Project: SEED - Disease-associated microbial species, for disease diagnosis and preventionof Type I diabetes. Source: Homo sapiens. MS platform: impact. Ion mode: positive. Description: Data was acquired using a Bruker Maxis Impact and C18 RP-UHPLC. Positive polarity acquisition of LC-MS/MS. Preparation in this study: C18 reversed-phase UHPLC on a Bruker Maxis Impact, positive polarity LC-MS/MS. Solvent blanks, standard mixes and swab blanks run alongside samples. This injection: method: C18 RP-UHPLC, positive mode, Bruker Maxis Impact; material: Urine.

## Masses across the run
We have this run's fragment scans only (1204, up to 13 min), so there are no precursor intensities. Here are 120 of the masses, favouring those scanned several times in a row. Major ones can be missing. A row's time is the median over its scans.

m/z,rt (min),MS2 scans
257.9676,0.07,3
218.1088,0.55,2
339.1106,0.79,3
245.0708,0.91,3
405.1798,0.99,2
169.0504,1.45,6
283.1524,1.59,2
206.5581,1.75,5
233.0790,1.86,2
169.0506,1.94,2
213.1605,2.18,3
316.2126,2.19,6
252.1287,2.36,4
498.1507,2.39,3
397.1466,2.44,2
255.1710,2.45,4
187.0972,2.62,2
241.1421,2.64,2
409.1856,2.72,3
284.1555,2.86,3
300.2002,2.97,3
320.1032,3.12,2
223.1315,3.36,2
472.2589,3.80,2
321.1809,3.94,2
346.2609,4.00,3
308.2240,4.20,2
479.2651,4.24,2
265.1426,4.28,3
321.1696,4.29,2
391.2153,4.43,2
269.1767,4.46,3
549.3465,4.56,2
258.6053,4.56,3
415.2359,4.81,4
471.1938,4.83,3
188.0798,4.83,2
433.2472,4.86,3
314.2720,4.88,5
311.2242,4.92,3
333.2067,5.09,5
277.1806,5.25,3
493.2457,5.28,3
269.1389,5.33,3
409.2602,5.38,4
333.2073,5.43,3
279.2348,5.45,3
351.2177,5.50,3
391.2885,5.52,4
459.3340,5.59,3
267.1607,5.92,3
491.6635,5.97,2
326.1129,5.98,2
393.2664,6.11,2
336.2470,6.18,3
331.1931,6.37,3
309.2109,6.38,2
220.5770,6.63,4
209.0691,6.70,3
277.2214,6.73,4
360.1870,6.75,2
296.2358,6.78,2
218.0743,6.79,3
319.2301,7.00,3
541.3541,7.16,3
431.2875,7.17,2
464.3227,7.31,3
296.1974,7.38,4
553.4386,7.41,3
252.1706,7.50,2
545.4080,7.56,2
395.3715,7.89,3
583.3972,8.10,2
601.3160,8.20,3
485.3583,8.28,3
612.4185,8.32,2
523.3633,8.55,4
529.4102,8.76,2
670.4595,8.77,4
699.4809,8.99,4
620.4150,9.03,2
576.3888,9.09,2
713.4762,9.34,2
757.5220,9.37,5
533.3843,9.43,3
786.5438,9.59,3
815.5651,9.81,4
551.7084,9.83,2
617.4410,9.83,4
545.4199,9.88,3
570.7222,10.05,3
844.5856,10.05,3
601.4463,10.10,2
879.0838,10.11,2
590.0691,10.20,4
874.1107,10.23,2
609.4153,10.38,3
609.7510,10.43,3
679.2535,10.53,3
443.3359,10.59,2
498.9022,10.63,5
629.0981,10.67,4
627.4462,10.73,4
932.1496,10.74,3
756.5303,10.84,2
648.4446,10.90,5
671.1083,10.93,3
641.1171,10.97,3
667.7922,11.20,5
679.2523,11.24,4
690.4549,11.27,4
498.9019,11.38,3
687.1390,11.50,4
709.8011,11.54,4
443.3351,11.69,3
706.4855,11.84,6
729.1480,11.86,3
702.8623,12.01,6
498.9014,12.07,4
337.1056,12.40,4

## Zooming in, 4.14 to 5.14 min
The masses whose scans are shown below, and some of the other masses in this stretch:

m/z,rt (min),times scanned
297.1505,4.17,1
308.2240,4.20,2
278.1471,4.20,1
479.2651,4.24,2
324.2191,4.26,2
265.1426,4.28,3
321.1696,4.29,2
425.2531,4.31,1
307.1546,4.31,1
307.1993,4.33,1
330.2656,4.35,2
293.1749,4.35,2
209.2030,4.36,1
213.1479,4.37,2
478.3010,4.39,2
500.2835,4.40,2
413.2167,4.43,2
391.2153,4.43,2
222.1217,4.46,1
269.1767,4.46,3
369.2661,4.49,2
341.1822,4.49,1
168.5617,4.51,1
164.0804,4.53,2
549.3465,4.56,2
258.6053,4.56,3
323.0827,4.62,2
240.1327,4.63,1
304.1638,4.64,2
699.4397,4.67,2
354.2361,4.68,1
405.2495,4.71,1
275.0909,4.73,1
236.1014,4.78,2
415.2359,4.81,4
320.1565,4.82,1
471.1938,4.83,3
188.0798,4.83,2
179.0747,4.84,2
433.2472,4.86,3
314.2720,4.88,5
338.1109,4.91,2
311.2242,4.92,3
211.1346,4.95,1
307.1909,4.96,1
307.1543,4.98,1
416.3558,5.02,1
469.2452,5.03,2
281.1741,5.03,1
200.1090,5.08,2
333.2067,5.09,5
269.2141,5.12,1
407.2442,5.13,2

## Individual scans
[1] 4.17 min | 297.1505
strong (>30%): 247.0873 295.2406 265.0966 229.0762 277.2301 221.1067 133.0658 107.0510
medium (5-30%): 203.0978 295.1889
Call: Tentative composition C19H21O3+. A better scan would help confirm this. Much of the strong signal is not assigned to this ion.

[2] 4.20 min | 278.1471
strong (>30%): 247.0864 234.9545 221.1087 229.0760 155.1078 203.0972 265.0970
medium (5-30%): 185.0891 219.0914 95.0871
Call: By mass alone: 95.0871 C7H11+.

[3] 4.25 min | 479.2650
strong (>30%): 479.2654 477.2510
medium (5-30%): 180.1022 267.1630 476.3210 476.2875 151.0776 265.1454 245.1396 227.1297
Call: The ion is C26H39O8+. A better scan would help confirm this.

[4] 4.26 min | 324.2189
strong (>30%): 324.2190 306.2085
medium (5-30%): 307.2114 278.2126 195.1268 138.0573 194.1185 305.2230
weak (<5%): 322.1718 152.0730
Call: Tentative composition C18H30NO4+. A better scan would help confirm this. Confidence 0.86.
Peak assignments: 194.1185: C11H16NO2+; 278.2126: C17H28NO2+ (loss of CH2O2); 306.2085: C18H28NO3+ (loss of H2O); 324.2190: C18H30NO4+ (precursor)

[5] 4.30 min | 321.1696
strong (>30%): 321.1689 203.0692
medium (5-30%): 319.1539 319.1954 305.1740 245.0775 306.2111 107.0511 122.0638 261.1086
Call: Not annotated.

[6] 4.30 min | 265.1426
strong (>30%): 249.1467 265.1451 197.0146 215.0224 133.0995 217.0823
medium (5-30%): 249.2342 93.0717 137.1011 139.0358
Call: The ion is C15H21O4+. A better scan would help confirm this. Much of the strong signal is not assigned to this ion.

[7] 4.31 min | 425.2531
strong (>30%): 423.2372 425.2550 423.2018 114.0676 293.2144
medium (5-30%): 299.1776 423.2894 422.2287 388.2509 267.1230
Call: No annotation.

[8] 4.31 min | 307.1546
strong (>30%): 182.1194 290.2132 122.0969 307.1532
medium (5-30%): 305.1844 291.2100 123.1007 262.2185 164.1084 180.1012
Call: Unassigned.

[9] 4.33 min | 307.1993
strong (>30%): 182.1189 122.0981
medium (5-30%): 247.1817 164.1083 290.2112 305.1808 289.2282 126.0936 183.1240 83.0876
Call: Tentative composition C17H27N2O3+. Confidence 0.51.
Peak assignments: 122.0981: C8H12N+; 164.1083: C10H14NO+; 182.1189: C10H16NO2+; 247.1817: C15H23N2O+ (loss of C2H4O2)

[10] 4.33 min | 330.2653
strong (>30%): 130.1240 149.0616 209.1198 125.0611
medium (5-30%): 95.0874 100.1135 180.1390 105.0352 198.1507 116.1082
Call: Tentative composition C18H36NO4+. Confidence 0.51.
Peak assignments: 95.0874: C7H11+; 100.1135: C6H14N+; 105.0352: C7H5O+; 116.1082: C6H14NO+; 125.0611: C7H9O2+; 130.1240: C7H16NO+; 149.0616: C9H9O2+; 180.1390: C11H18NO+; 198.1507: C11H20NO2+

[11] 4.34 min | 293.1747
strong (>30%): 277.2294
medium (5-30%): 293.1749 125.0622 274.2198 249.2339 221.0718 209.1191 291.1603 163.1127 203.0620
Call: Unassigned.

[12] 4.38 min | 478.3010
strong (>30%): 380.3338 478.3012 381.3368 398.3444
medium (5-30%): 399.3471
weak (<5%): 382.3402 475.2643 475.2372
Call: Tentative composition C27H44NO4S+. Confidence 0.63. Likely class: Steroids and steroid derivatives.
Peak assignments: 380.3338: C27H42N+ (loss of H2O4S); 398.3444: C27H44NO+ (loss of SO3); 478.3012: C27H44NO4S+ (precursor)

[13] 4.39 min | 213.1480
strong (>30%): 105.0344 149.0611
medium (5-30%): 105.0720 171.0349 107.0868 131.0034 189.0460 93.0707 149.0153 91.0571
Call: Tentative composition C12H21O3+. A better scan would help confirm this. Confidence 0.79.
Peak assignments: 93.0707: C7H9+; 105.0344: C7H5O+; 107.0868: C8H11+

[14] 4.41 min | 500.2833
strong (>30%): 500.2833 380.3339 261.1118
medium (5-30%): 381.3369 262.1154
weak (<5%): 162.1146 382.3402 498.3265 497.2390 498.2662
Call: Tentative composition C27H43NNaO4S+.

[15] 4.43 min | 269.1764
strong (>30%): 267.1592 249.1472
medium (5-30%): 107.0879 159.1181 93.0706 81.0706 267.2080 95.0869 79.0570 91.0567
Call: Tentative composition C15H25O4+. A better scan would help confirm this.

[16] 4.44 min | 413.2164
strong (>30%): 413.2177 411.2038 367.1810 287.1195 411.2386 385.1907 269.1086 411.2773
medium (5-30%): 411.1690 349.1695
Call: Tentative composition C19H34NaO8+. This ion alone may not settle the call. Much of the strong signal is not assigned to this ion.

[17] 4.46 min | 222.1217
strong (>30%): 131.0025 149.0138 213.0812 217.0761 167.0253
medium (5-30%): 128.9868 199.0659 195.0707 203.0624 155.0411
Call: Unknown.

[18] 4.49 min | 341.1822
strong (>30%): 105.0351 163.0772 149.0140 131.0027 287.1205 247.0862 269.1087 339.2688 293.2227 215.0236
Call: Unknown.

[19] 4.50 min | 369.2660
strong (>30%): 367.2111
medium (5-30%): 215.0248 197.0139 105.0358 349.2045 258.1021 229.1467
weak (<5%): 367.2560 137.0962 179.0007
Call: Tentative composition C21H37O5+. A better scan would help confirm this. Much of the strong signal is not assigned to this ion.

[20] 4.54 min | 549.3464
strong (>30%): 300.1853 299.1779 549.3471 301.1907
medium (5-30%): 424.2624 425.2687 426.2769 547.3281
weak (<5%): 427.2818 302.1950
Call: C32H45N4O4+; most likely C32H44N4O4 as [M+H]+. No structure assigned. A better scan would help confirm this. Confidence 0.74.
Peak assignments: 425.2687: C27H37O4+; 549.3471: C32H45N4O4+ (precursor)

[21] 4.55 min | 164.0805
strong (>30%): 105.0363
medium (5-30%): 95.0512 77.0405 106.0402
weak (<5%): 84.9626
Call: Tentative composition C10H11O2+. The selected precursor is its M+1 isotope peak.

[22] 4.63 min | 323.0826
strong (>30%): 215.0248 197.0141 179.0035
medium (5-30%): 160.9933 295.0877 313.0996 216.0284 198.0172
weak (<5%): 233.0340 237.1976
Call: Candidate ion formulas, none certain: C13H15N4O4S+ 0.10.

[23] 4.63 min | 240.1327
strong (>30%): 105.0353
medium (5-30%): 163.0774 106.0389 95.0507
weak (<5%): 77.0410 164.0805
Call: Candidate ion formulas, none certain: C11H18N3O3+ 0.22.

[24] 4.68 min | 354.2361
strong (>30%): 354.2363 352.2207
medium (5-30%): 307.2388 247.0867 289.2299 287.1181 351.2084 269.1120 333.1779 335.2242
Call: No confident match or formula.

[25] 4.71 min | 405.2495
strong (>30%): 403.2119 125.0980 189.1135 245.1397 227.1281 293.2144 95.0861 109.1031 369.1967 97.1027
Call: The ion is C20H37O8+. Confidence 0.98.
Peak assignments: 95.0861: C7H11+; 97.1027: C7H13+; 109.1031: C8H13+; 125.0980: C8H13O+; 189.1135: C9H17O4+; 227.1281: C12H19O4+; 245.1397: C12H21O5+; 293.2144: C18H29O3+

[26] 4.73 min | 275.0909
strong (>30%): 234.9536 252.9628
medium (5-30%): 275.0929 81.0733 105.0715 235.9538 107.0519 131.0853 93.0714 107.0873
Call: By mass alone: 107.0873 C8H11+, 93.0714 C7H9+.

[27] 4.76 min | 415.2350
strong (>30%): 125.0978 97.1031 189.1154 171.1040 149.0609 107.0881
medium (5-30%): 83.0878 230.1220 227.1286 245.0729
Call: The ion is C21H35O8+. A better scan would help confirm this. Much of the strong signal is not assigned to this ion.

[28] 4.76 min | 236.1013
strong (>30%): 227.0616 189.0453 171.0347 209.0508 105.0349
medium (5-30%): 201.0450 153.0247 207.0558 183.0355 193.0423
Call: No confident match or formula.

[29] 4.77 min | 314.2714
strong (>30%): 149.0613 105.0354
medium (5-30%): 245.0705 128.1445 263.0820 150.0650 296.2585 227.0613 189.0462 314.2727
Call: Tentative composition C18H36NO3+. A better scan would help confirm this. Much of the strong signal is not assigned to this ion.

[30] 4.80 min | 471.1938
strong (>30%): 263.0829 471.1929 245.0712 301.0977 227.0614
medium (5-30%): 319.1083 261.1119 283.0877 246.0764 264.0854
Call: Candidate ion formulas, none certain: C28H27N2O5+ 0.11.

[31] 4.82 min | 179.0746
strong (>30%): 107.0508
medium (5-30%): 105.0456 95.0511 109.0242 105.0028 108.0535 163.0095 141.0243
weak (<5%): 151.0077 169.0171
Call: Candidate ion formulas, none certain: C7H15O3S+ 0.10.

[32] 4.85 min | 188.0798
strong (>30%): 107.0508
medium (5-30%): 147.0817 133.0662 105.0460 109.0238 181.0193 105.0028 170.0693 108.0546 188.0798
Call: Candidate ion formulas, none certain: C10H10N3O+ 0.19.

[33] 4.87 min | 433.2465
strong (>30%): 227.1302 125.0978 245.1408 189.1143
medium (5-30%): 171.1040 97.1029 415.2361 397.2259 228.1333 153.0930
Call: Reads as magnesium adduct ion (MgC18H39N3O5S+). Confidence 0.54.

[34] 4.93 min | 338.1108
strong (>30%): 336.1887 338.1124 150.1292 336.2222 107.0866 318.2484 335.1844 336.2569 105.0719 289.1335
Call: By mass alone: 150.1292 C10H16N+, 107.0866 C8H11+.

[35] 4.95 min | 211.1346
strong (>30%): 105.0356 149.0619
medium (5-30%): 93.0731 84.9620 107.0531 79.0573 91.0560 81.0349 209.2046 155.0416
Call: The ion is C12H19O3+. A better scan would help confirm this. Much of the strong signal is not assigned to this ion.

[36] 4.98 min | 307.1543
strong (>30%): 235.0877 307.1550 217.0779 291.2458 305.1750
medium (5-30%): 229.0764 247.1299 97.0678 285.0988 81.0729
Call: Tentative composition C15H24NaO5+. The call may need more than this one scan.

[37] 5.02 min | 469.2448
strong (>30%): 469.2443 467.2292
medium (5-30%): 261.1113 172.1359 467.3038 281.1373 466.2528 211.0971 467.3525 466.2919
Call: Unknown.

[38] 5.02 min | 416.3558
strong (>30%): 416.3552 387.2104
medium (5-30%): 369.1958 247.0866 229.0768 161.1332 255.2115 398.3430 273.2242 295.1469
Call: The ion is C27H46NO2+. A better scan would help confirm this.

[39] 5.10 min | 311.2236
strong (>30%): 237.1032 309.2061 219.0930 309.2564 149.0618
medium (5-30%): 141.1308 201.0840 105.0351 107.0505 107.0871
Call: The ion is C18H31O4+. A better scan would help confirm this. Much of the strong signal is not assigned to this ion.

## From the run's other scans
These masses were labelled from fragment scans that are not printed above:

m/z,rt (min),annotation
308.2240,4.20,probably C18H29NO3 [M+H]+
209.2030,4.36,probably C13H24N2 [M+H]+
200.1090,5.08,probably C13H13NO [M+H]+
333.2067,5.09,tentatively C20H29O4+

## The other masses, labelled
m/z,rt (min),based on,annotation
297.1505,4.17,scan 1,tentatively C19H21O3+ (the spectrum may be mixed)
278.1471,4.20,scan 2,unlabelled
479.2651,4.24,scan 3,probably C26H39O8+
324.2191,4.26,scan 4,tentatively C18H30NO4+
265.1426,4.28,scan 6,probably C15H21O4+ (the spectrum may be mixed)
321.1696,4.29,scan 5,unlabelled
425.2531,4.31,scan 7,unlabelled
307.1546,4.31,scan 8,unlabelled
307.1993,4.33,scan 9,tentatively C17H27N2O3+
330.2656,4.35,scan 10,tentatively C18H36NO4+
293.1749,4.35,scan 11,unlabelled
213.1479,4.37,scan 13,tentatively C12H21O3+
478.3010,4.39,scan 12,tentatively C27H44NO4S+
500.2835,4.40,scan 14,tentatively C27H43NNaO4S+
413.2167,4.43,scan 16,tentatively C19H34NaO8+ (the spectrum may be mixed)
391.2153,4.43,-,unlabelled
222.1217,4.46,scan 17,unlabelled
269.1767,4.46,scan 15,tentatively C15H25O4+
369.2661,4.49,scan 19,tentatively C21H37O5+ (the spectrum may be mixed)
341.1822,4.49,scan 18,unlabelled
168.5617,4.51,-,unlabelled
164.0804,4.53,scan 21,perhaps an isotope peak of C10H11O2+
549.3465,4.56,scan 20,probably C32H44N4O4 [M+H]+
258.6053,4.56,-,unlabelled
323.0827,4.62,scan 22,unlabelled
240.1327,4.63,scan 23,unlabelled
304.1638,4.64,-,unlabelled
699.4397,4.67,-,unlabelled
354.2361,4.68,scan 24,unlabelled
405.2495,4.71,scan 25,C20H37O8+
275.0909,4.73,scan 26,unlabelled
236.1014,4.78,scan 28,unlabelled
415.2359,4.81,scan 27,probably C21H35O8+ (the spectrum may be mixed)
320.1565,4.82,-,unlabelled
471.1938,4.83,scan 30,unlabelled
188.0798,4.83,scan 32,unlabelled
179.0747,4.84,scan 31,unlabelled
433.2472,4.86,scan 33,probably a magnesium adduct ion
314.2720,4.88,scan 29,tentatively C18H36NO3+ (the spectrum may be mixed)
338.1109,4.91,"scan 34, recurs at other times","unlabelled (perhaps background, or a peak's tail)"
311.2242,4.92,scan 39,probably C18H31O4+ (the spectrum may be mixed)
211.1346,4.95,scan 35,probably C12H19O3+ (the spectrum may be mixed)
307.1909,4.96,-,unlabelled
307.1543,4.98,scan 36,tentatively C15H24NaO5+
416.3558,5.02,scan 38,probably C27H46NO2+
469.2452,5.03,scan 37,unlabelled
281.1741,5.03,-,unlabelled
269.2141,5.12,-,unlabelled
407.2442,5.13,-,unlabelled